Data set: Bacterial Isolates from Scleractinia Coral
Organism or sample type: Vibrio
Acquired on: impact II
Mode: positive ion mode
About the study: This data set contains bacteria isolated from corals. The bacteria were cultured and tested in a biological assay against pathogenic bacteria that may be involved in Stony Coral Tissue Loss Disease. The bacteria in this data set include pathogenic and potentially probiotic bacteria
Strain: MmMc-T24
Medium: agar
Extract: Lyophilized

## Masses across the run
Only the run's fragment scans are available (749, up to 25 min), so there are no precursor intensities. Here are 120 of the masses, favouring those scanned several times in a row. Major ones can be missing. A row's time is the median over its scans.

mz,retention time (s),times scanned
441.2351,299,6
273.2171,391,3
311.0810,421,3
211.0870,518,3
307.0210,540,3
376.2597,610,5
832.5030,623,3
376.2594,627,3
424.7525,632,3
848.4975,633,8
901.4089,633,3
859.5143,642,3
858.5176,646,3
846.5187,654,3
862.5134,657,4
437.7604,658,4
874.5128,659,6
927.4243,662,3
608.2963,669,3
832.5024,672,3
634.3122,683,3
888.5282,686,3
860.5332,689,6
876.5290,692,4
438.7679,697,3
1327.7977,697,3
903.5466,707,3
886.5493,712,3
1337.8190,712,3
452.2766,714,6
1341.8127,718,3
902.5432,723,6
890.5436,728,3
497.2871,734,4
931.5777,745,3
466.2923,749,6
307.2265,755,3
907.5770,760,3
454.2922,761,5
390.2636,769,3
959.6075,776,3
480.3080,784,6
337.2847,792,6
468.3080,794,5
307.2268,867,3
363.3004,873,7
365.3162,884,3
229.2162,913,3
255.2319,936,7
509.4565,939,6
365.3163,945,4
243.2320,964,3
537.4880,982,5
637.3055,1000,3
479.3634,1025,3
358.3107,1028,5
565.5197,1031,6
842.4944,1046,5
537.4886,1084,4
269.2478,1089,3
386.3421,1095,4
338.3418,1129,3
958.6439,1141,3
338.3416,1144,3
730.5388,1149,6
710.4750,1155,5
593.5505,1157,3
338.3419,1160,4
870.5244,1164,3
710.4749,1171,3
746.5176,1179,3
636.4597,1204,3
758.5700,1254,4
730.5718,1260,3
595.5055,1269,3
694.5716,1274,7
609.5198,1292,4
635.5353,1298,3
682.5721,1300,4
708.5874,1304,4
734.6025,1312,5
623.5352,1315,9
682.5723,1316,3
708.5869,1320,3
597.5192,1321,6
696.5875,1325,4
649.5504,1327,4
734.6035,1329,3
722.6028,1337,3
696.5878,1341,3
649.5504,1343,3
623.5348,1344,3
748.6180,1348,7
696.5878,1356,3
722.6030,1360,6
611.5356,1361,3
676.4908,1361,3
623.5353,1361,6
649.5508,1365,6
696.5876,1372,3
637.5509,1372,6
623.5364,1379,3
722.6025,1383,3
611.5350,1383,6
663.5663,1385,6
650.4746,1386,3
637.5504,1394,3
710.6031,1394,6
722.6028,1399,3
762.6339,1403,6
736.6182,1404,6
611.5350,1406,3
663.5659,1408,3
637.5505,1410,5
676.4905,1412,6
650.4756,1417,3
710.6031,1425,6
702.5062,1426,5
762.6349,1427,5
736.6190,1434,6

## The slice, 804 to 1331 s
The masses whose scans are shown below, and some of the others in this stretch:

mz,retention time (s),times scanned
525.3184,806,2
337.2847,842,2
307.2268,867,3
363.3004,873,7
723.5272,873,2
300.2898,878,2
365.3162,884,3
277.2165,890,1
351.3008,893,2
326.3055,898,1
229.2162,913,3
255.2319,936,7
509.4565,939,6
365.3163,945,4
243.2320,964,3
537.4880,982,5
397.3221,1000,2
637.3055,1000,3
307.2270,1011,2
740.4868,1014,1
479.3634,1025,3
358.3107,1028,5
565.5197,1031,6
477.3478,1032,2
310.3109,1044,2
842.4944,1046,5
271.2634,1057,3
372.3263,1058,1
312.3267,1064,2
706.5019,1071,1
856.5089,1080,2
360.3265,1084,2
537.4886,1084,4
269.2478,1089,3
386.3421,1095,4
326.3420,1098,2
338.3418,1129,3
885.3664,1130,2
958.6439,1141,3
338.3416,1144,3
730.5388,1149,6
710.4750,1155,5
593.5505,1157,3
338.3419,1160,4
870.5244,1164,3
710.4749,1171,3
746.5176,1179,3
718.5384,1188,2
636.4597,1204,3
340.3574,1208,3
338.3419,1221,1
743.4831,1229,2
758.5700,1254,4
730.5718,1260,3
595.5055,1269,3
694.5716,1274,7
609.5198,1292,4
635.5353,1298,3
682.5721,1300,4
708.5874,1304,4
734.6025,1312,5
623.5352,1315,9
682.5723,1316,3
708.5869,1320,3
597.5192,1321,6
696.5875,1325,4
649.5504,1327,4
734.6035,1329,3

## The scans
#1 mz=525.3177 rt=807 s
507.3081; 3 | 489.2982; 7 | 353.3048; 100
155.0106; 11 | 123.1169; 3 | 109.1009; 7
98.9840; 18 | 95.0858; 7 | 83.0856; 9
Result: Tentatively the lipid LPG 19:1 (C25H49O9P, [M+H]+). Confidence 0.62.
Fragment ions: 83.0856 = C6H11+ | 95.0858 = C7H11+ | 98.9840 = H4O4P+ | 109.1009 = C8H13+ | 155.0106 = C3H8O5P+ | 353.3048 = C22H41O3+ | 489.2982 = C25H46O7P+ (2 H2O lost)

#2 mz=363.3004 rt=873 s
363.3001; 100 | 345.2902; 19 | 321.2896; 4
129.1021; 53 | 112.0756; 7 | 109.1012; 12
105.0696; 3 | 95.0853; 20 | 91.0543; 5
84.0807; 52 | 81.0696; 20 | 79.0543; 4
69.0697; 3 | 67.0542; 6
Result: The ion is C22H39N2O2+. Confidence 0.99. Class: Carboxylic acids and derivatives.
Fragment ions: 67.0542 = C5H7+ | 69.0697 = C5H9+ | 79.0543 = C6H7+ | 81.0696 = C6H9+ | 84.0807 = C5H10N+ | 91.0543 = C7H7+ | 95.0853 = C7H11+ | 105.0696 = C8H9+ | 109.1012 = C8H13+ | 112.0756 = C6H10NO+ | 129.1021 = C6H13N2O+ | 321.2896 = C20H37N2O+ (C2H2O lost) | 345.2902 = C22H37N2O+ (H2O lost) | 363.3001 = C22H39N2O2+ (precursor)

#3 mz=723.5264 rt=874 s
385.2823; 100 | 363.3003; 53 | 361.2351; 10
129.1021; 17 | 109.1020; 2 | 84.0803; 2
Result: Ranked ion formulas (unconfirmed): C39H71N4O8+ 0.11.

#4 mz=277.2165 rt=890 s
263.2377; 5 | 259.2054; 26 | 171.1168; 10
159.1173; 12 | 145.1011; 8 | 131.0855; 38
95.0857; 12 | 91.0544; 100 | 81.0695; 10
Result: The ion is C18H29O2+. Confidence 1.00.
Fragment ions: 81.0695 = C6H9+ | 91.0544 = C7H7+ | 95.0857 = C7H11+ | 131.0855 = C10H11+ | 145.1011 = C11H13+ | 159.1173 = C12H15+ | 259.2054 = C18H27O+ (H2O lost)

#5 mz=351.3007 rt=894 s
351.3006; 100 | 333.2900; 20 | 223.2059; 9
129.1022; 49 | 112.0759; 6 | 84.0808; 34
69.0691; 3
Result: The ion is C21H39N2O2+. Confidence 0.99.
Fragment ions: 69.0691 = C5H9+ | 84.0808 = C5H10N+ | 112.0759 = C6H10NO+ | 129.1022 = C6H13N2O+ | 223.2059 = C15H27O+ | 333.2900 = C21H37N2O+ (H2O lost) | 351.3006 = C21H39N2O2+ (precursor)

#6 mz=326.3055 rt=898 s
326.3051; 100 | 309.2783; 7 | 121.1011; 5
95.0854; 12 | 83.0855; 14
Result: The ion is C20H40NO2+. Confidence 1.00.
Fragment ions: 83.0855 = C6H11+ | 95.0854 = C7H11+ | 121.1011 = C9H13+ | 309.2783 = C20H37O2+ (NH3 lost) | 326.3051 = C20H40NO2+ (precursor)

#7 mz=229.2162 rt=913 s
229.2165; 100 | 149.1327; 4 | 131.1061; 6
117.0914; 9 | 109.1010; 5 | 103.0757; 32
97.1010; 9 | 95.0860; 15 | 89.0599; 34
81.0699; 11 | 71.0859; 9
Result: C14H29O2+; most likely C14H28O2 as [M+H]+. No structure assigned. Confidence 0.95. Class: Fatty Acyls.
Fragment ions: 71.0859 = C5H11+ | 81.0699 = C6H9+ | 95.0860 = C7H11+ | 97.1010 = C7H13+ | 103.0757 = C5H11O2+ | 109.1010 = C8H13+ | 117.0914 = C6H13O2+ | 131.1061 = C7H15O2+ (C7H14 lost) | 149.1327 = C11H17+ | 229.2165 = C14H29O2+ (precursor)
Structure candidates for C14H28O2 [M+H]+, most likely first: Ethyl dodecanoate, CCCCCCCCCCCC(=O)OCC (0.08) | Myristic acid, CCCCCCCCCCCCCC(=O)O (0.07) | something else (0.85)

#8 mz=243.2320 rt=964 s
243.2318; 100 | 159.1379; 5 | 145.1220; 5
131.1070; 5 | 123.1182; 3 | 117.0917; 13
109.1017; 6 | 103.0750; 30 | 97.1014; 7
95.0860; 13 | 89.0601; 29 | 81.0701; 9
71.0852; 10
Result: Likely Pentadecanoic acid, CCCCCCCCCCCCCCC(=O)O or a close isomer (C15H30O2, [M+H]+). Confidence 0.74. Class: Fatty Acyls.
Fragment ions: 71.0852 = C5H11+ | 81.0701 = C6H9+ | 95.0860 = C7H11+ | 97.1014 = C7H13+ | 103.0750 = C5H11O2+ | 109.1017 = C8H13+ | 117.0917 = C6H13O2+ | 131.1070 = C7H15O2+ | 145.1220 = C8H17O2+ (C7H14 lost) | 159.1379 = C9H19O2+ (C6H12 lost) | 243.2318 = C15H31O2+ (precursor)
Structure candidates for C15H30O2 [M+H]+, most likely first: Pentadecanoic acid, CCCCCCCCCCCCCCC(=O)O (0.39) | Methyl tetradecanoate, CCCCCCCCCCCCCC(=O)OC (0.07) | something else (0.54)

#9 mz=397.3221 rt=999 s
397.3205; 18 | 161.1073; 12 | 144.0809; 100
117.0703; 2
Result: C26H41N2O+; most likely C26H40N2O as [M+H]+. No structure assigned. Confidence 0.93. Class: Indoles and derivatives.
Fragment ions: 144.0809 = C10H10N+ | 161.1073 = C10H13N2+ | 397.3205 = C26H41N2O+ (precursor)

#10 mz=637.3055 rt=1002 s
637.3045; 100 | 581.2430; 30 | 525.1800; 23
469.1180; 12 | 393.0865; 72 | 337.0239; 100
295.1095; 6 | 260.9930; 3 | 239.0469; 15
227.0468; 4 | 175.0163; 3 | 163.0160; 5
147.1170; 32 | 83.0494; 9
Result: [M+H]+ of C33H50O8P2; best candidate, uncertain: CC(C)(C)c1ccc(OP2(=O)OCC3(CO2)COP(=O)(Oc2ccc(C(C)(C)C)cc2C(C)(C)C)OC3)c(C(C)(C)C)c1. Confidence 0.63.
Fragment ions: 83.0494 = C5H7O+ | 147.1170 = C11H15+ | 163.0160 = C5H8O4P+ | 239.0469 = C11H12O4P+ | 295.1095 = C15H20O4P+ | 337.0239 = C11H15O8P2+ | 393.0865 = C15H23O8P2+ | 469.1180 = C21H27O8P2+ | 525.1800 = C25H35O8P2+ | 581.2430 = C29H43O8P2+ (C4H8 lost) | 637.3045 = C33H51O8P2+ (precursor)
Structure candidates for C33H50O8P2 [M+H]+, most likely first: CC(C)(C)c1ccc(OP2(=O)OCC3(CO2)COP(=O)(Oc2ccc(C(C)(C)C)cc2C(C)(C)C)OC3)c(C(C)(C)C)c1 (0.63) | something else (0.37)

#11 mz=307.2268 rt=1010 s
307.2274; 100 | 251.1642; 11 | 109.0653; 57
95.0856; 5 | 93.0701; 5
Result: Best ion formula, uncertain: C19H31O3+. Confidence 0.58.
Fragment ions: 93.0701 = C7H9+ | 95.0856 = C7H11+ | 109.0653 = C7H9O+ | 251.1642 = C15H23O3+ (C4H8 lost) | 307.2274 = C19H31O3+ (precursor)

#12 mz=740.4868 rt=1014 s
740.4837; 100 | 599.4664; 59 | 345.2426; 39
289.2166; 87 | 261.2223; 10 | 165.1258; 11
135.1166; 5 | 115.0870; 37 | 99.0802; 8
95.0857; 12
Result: Best ion formula, uncertain: C40H71NO9P+. Another ion of the same compound would help confirm this. Confidence 0.50.
Fragment ions: 95.0857 = C7H11+ | 99.0802 = C6H11O+ | 135.1166 = C10H15+ | 261.2223 = C18H29O+ | 289.2166 = C19H29O2+ | 345.2426 = C22H33O3+ | 599.4664 = C38H63O5+ | 740.4837 = C40H71NO9P+ (precursor)

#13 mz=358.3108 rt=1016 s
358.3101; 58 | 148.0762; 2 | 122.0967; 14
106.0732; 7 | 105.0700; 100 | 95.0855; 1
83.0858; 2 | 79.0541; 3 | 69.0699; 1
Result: The ion is C24H40NO+. Possibly formed in the source. Confidence 1.00.
Fragment ions: 105.0700 = C8H9+ | 122.0967 = C8H12N+ | 358.3101 = C24H40NO+ (precursor)

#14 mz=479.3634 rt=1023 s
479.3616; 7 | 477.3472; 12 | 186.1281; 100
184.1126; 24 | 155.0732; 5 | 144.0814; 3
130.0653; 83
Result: Ranked ion formulas (unconfirmed): C31H47N2O2+ 0.88. The first would be C31H46N2O2 as [M+H]+. Assuming C31H47N2O2+: fragments: 186.1281 C13H16N+, 184.1126 C13H14N+, 130.0653 C9H8N+.

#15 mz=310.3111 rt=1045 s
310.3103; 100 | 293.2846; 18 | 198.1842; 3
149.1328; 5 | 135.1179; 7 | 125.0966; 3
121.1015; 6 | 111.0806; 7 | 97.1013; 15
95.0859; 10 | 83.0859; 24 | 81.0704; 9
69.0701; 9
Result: The ion is C20H40NO+. Confidence 1.00.
Fragment ions: 69.0701 = C5H9+ | 81.0704 = C6H9+ | 83.0859 = C6H11+ | 95.0859 = C7H11+ | 97.1013 = C7H13+ | 111.0806 = C7H11O+ | 121.1015 = C9H13+ | 125.0966 = C8H13O+ | 149.1328 = C11H17+ | 293.2846 = C20H37O+ (NH3 lost) | 310.3103 = C20H40NO+ (precursor)

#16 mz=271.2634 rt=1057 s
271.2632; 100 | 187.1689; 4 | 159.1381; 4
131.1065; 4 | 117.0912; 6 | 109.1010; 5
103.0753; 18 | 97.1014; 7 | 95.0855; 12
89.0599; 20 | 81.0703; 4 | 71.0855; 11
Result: C17H35O2+; most likely C17H34O2 as [M+H]+. No structure assigned. Confidence 0.97. Class: Fatty Acyls.
Fragment ions: 71.0855 = C5H11+ | 81.0703 = C6H9+ | 95.0855 = C7H11+ | 97.1014 = C7H13+ | 103.0753 = C5H11O2+ | 109.1010 = C8H13+ | 117.0912 = C6H13O2+ | 131.1065 = C7H15O2+ | 159.1381 = C9H19O2+ | 187.1689 = C11H23O2+ (C6H12 lost) | 271.2632 = C17H35O2+ (precursor)
Structure candidates for C17H34O2 [M+H]+, most likely first: FA 17:0, CCCCCCCCCCCCCCCCC(=O)O (0.21) | Ethyl pentadecanoate, CCCCCCCCCCCCCCC(=O)OCC (0.08) | something else (0.71)

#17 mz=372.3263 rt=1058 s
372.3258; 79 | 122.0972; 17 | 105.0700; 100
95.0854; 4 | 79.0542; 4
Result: C25H42NO+; most likely C25H41NO as [M+H]+. No structure assigned. Confidence 0.97. Class: Benzene and substituted derivatives.
Fragment ions: 105.0700 = C8H9+ | 122.0972 = C8H12N+ | 372.3258 = C25H42NO+ (precursor)

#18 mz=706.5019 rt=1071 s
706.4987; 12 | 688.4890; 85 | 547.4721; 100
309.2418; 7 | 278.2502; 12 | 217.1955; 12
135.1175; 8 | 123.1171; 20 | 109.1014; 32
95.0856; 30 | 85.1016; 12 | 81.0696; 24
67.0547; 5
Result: Ion C37H73NO9P+; neutral C37H72NO9P, RDBE 3; structure open.
Fragment ions: 67.0547 = C5H7+ | 81.0696 = C6H9+ | 85.1016 = C6H13+ | 95.0856 = C7H11+ | 109.1014 = C8H13+ | 123.1171 = C9H15+ | 135.1175 = C10H15+ | 217.1955 = C16H25+ | 309.2418 = C19H33O3+ | 547.4721 = C35H63O4+ | 688.4890 = C37H71NO8P+ (H2O lost) | 706.4987 = C37H73NO9P+ (precursor)

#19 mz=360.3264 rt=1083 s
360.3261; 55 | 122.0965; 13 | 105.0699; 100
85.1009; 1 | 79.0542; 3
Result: C24H42NO+; most likely C24H41NO as [M+H]+. No structure assigned. Confidence 0.99. Class: Fatty Acyls.
Fragment ions: 105.0699 = C8H9+ | 122.0965 = C8H12N+ | 360.3261 = C24H42NO+ (precursor)

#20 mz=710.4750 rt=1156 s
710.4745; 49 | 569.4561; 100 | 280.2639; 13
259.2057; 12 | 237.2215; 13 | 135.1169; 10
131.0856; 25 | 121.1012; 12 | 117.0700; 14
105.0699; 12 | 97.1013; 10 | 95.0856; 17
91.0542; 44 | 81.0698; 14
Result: Fragments are those of a phosphatidylethanolamine. Mass fits PE 34:5, C39H68NO8P, as [M+H]+.
Fragment ions: 81.0698 = C6H9+ | 91.0542 = C7H7+ | 95.0856 = C7H11+ | 97.1013 = C7H13+ | 105.0699 = C8H9+ | 117.0700 = C9H9+ | 121.1012 = C9H13+ | 131.0856 = C10H11+ | 135.1169 = C10H15+ | 237.2215 = C16H29O+ | 259.2057 = C18H27O+ | 280.2639 = C18H34NO+ | 569.4561 = C37H61O4+ | 710.4745 = C39H69NO8P+ (precursor)

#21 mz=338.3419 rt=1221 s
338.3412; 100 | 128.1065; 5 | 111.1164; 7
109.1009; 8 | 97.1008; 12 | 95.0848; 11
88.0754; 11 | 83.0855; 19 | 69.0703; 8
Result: Best ion formula, uncertain: C22H44NO+. Confidence 0.51.
Fragment ions: 69.0703 = C5H9+ | 83.0855 = C6H11+ | 88.0754 = C4H10NO+ | 95.0848 = C7H11+ | 97.1008 = C7H13+ | 109.1009 = C8H13+ | 111.1164 = C8H15+ | 128.1065 = C7H14NO+ | 338.3412 = C22H44NO+ (precursor)

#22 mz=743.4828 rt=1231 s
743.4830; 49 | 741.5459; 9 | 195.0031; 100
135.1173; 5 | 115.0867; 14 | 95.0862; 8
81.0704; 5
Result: C38H73NaO10P+; most likely C38H73O10P as [M+Na]+. No structure assigned. Confidence 0.95. Class: Glycerophospholipids.
Fragment ions: 81.0704 = C6H9+ | 95.0862 = C7H11+ | 135.1173 = C10H15+ | 195.0031 = C3H9NaO6P+ | 743.4830 = C38H73NaO10P+ (precursor)

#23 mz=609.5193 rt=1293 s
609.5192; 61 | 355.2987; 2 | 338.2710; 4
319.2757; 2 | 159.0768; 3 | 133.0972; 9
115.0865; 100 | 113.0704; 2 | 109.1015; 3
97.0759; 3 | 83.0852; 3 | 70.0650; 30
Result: C36H69N2O5+; most likely C36H68N2O5 as [M+H]+. No structure assigned. Confidence 0.97.
Fragment ions: 70.0650 = C4H8N+ | 115.0865 = C5H11N2O+ | 133.0972 = C5H13N2O2+ | 609.5192 = C36H69N2O5+ (precursor)
Structure candidates for C36H68N2O5 [M+H]+, most likely first: CCCCCCC=CCCCCCCCC(=O)OC(CCCCCCC)CCCCCCC(=O)NC(CCCN)C(=O)O (0.15) | CCCCCC=CCCCCCCCC(=O)OC(CCCCCCCC)CCCCCCC(=O)NC(CCCN)C(=O)O (0.04) | CCCCCCC=CCCCCCCCC(=O)OC(CCCCCCCCCCCC)CC(=O)NC(CCCN)C(=O)O (in silico) (0.04) | CCCCCCC=CCCCCCCCC(=O)OC(CCCCCCCC)CCCCCC(=O)NC(CCCN)C(=O)O (in silico) (0.03) | something else (0.74)

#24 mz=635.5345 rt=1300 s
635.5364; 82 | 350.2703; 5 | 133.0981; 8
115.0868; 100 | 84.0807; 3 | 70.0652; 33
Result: Best ion formula, uncertain: C38H71N2O5+. Confidence 0.69.
Fragment ions: 70.0652 = C4H8N+ | 115.0868 = C5H11N2O+ | 133.0981 = C5H13N2O2+ | 350.2703 = C21H36NO3+ | 635.5364 = C38H71N2O5+ (precursor)
Structure candidates for C38H70N2O5 [M+H]+, most likely first: CCCCCC=CCC=CCCCCCCCCCCCC(=O)OC(CCCC)CCCCCC(=O)NC(CCCN)C(=O)O (0.06) | CCCCCCC=CCC=CCCCCCCCC(=O)OC(CCCCCC)CCCCCCC(=O)NC(CCCN)C(=O)O (0.04) | CCCCCC=CCC=CCCCCCCCCCC(=O)OC(CCCCCC)CCCCCC(=O)NC(CCCN)C(=O)O (0.04) | CCCCCCC=CCC=CCCCCCCCCCC(=O)OC(CCCCC)CCCCCC(=O)NC(CCCN)C(=O)O (0.04) | something else (0.82)

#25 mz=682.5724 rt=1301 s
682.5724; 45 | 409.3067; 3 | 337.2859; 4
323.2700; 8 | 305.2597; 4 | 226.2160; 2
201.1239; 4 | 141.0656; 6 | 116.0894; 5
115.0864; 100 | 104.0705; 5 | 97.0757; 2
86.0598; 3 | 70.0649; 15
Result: Best ion formula, uncertain: C39H76N3O6+. Another ion of the same compound would help confirm this. Confidence 0.54.
Fragment ions: 70.0649 = C4H8N+ | 104.0705 = C4H10NO2+ | 115.0864 = C5H11N2O+ | 141.0656 = C6H9N2O2+ | 201.1239 = C9H17N2O3+ | 305.2597 = C19H33N2O+ | 323.2700 = C19H35N2O2+ | 337.2859 = C20H37N2O2+ | 682.5724 = C39H76N3O6+ (precursor)

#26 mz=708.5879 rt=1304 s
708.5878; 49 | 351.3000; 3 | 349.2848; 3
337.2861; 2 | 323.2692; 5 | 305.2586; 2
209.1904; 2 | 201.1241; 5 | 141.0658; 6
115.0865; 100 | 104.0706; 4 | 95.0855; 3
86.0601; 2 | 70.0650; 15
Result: Low-mass fragments fit 141.0658 C6H9N2O2+, 115.0865 C5H11N2O+, 70.0650 C4H8N+. Ranked ion formulas (unconfirmed): C41H78N3O6+ 0.11.

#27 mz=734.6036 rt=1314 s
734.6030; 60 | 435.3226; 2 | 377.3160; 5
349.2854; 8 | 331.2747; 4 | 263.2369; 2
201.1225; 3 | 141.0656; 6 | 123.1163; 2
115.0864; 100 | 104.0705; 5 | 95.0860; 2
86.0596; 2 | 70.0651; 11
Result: Low-mass fragments fit 141.0656 C6H9N2O2+, 115.0864 C5H11N2O+, 104.0705 C4H10NO2+, 70.0651 C4H8N+. Ranked ion formulas (unconfirmed): C43H80N3O6+ 0.11.

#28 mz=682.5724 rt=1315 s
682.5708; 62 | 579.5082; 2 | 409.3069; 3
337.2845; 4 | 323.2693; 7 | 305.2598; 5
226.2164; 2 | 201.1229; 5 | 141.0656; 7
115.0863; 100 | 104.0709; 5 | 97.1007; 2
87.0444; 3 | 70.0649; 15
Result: Low-mass fragments fit 141.0656 C6H9N2O2+, 115.0863 C5H11N2O+, 70.0649 C4H8N+. Ranked ion formulas (unconfirmed): C39H76N3O6+ 0.23.

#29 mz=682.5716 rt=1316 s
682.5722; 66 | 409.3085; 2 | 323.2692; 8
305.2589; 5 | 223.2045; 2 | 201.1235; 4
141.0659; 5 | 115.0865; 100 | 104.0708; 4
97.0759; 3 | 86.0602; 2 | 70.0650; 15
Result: Low-mass fragments fit 141.0659 C6H9N2O2+, 115.0865 C5H11N2O+, 70.0650 C4H8N+. Ranked ion formulas (unconfirmed): C39H76N3O6+ 0.15.

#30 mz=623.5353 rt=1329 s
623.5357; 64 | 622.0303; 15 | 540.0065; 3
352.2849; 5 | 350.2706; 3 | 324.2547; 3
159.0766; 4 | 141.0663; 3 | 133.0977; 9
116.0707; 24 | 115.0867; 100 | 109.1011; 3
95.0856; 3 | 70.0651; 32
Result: C37H71N2O5+; most likely C37H70N2O5 as [M+H]+. No structure assigned. Confidence 0.98. Class: Carboxylic acids and derivatives.
Fragment ions: 70.0651 = C4H8N+ | 115.0867 = C5H11N2O+ | 116.0707 = C5H10NO2+ | 133.0977 = C5H13N2O2+ | 352.2849 = C21H38NO3+ | 623.5357 = C37H71N2O5+ (precursor)
Structure candidates for C37H70N2O5 [M+H]+, most likely first: CCCCCCC=CCCCCCCCC(=O)OC(CCCCCCCCCCCCC)CC(=O)NC(CCCN)C(=O)O (in silico) (0.12) | CCCCCCC=CCCCCCCCC(=O)OC(CCCCCCCC)CCCCCCC(=O)NC(CCCN)C(=O)O (0.10) | CCCCCCC=CCCCCCCCC(=O)OC(CCCCCCC)CCCCCCCC(=O)NC(CCCN)C(=O)O (in silico) (0.03) | something else (0.75)

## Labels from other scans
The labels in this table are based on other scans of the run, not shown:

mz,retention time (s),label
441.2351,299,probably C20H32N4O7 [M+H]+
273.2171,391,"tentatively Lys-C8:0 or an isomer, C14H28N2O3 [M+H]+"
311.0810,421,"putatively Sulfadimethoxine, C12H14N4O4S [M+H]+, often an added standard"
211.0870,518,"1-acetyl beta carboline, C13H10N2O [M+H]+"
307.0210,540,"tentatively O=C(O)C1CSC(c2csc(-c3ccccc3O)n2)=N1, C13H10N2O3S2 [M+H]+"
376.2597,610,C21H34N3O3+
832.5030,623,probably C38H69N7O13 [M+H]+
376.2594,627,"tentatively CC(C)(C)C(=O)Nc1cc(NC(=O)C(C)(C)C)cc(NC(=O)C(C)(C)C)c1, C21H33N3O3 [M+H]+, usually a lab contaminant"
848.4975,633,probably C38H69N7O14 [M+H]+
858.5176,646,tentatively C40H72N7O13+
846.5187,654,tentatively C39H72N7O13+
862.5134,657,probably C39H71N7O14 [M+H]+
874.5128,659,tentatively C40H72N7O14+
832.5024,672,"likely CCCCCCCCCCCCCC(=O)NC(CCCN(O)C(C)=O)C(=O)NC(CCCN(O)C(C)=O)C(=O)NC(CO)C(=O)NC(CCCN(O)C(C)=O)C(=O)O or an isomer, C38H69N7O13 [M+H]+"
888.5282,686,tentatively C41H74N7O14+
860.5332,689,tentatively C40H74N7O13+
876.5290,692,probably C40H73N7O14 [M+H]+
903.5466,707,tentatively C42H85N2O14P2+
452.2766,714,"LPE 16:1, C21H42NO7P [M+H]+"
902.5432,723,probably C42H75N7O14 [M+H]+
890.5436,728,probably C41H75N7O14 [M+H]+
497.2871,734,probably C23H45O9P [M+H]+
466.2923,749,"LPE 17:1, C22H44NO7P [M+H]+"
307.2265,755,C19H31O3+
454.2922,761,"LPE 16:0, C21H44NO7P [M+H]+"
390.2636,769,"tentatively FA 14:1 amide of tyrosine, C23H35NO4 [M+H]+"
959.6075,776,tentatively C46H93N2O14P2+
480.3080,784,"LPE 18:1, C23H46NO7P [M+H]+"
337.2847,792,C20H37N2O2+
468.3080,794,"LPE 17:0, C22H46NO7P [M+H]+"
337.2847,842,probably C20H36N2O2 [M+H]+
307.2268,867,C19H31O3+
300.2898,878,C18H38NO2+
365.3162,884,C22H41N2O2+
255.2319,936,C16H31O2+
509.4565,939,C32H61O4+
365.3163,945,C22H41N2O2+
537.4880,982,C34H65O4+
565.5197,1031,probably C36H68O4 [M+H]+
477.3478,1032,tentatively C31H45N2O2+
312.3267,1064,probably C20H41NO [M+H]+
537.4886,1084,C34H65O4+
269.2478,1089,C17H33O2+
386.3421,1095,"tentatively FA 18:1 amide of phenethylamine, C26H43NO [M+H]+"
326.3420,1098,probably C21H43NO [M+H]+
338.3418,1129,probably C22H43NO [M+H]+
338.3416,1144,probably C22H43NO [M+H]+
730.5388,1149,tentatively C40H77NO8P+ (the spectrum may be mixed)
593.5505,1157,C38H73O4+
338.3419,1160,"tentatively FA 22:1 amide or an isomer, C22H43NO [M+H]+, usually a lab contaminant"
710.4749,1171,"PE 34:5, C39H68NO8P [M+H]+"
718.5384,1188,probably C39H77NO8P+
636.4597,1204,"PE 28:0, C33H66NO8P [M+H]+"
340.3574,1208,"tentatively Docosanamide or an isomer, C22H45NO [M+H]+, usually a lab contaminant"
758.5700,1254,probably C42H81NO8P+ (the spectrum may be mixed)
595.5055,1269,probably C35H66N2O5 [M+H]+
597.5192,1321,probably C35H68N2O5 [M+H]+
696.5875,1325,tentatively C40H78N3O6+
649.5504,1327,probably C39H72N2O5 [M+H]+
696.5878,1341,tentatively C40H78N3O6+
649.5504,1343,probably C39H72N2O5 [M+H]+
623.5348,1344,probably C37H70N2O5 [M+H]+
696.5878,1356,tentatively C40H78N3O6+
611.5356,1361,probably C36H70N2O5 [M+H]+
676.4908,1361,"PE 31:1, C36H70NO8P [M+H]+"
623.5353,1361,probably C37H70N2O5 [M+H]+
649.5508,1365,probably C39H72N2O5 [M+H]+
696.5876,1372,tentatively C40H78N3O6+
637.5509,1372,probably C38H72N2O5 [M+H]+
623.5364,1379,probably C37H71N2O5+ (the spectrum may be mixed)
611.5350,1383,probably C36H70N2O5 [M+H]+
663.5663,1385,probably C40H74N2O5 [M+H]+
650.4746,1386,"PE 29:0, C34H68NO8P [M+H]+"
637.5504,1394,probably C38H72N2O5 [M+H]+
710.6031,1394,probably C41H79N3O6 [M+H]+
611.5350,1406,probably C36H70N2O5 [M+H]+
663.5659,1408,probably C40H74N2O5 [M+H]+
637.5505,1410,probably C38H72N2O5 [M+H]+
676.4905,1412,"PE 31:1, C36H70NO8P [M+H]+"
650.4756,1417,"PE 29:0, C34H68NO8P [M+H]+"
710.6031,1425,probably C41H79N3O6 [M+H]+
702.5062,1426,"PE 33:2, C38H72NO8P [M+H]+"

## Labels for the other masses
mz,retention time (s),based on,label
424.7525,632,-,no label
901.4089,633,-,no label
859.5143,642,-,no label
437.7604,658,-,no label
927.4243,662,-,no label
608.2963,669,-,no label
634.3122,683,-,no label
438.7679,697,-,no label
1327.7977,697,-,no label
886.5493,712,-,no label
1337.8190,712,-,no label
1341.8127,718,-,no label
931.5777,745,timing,probably [2M+H]+ of the molecule that gives 466.2923 (LPE 17:1)
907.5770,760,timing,probably [2M+H]+ of the molecule that gives 454.2922 (LPE 16:0)
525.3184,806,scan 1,"tentatively LPG 19:1, C25H49O9P [M+H]+"
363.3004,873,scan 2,C22H39N2O2+
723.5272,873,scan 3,no label
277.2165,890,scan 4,C18H29O2+
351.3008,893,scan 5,C21H39N2O2+
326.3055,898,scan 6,C20H40NO2+
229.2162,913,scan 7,probably C14H28O2 [M+H]+
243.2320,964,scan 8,"likely Pentadecanoic acid or an isomer, C15H30O2 [M+H]+"
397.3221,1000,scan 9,probably C26H40N2O [M+H]+
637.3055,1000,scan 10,"tentatively CC(C)(C)c1ccc(OP2(=O)OCC3(CO2)COP(=O)(Oc2ccc(C(C)(C)C)cc2C(C)(C)C)OC3)c(C(C)(C)C)c1, C33H50O8P2 [M+H]+, usually a lab contaminant"
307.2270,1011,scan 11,tentatively C19H31O3+
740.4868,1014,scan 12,tentatively C40H71NO9P+
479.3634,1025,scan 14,no label
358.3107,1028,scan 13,C24H40NO+
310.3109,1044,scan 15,C20H40NO+
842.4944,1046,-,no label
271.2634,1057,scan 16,probably C17H34O2 [M+H]+
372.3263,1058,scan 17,probably C25H41NO [M+H]+
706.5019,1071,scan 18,C37H73NO9P+
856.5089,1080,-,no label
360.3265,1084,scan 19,probably C24H41NO [M+H]+
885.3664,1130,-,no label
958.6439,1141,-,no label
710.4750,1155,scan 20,"PE 34:5, C39H68NO8P [M+H]+"
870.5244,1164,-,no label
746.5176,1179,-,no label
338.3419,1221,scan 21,tentatively C22H44NO+
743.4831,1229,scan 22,probably C38H73O10P [M+Na]+
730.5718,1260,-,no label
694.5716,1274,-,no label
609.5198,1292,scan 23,probably C36H68N2O5 [M+H]+
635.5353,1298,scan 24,tentatively C38H71N2O5+
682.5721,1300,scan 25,tentatively C39H76N3O6+
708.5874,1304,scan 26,no label
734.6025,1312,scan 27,no label
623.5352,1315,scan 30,probably C37H70N2O5 [M+H]+
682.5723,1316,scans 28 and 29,no label
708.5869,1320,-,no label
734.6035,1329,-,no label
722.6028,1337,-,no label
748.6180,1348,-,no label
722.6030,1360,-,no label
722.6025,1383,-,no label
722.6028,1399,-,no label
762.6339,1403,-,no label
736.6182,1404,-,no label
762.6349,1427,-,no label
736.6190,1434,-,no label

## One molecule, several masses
- At 749 s, 2 masses probably come from one molecule, LPE 17:1 (C22H44NO7P): 466.2923 [M+H]+ and 931.5777 [2M+H]+.
- At 761 s, 2 masses probably come from one molecule, LPE 16:0 (C21H44NO7P): 454.2922 [M+H]+ and 907.5770 [2M+H]+.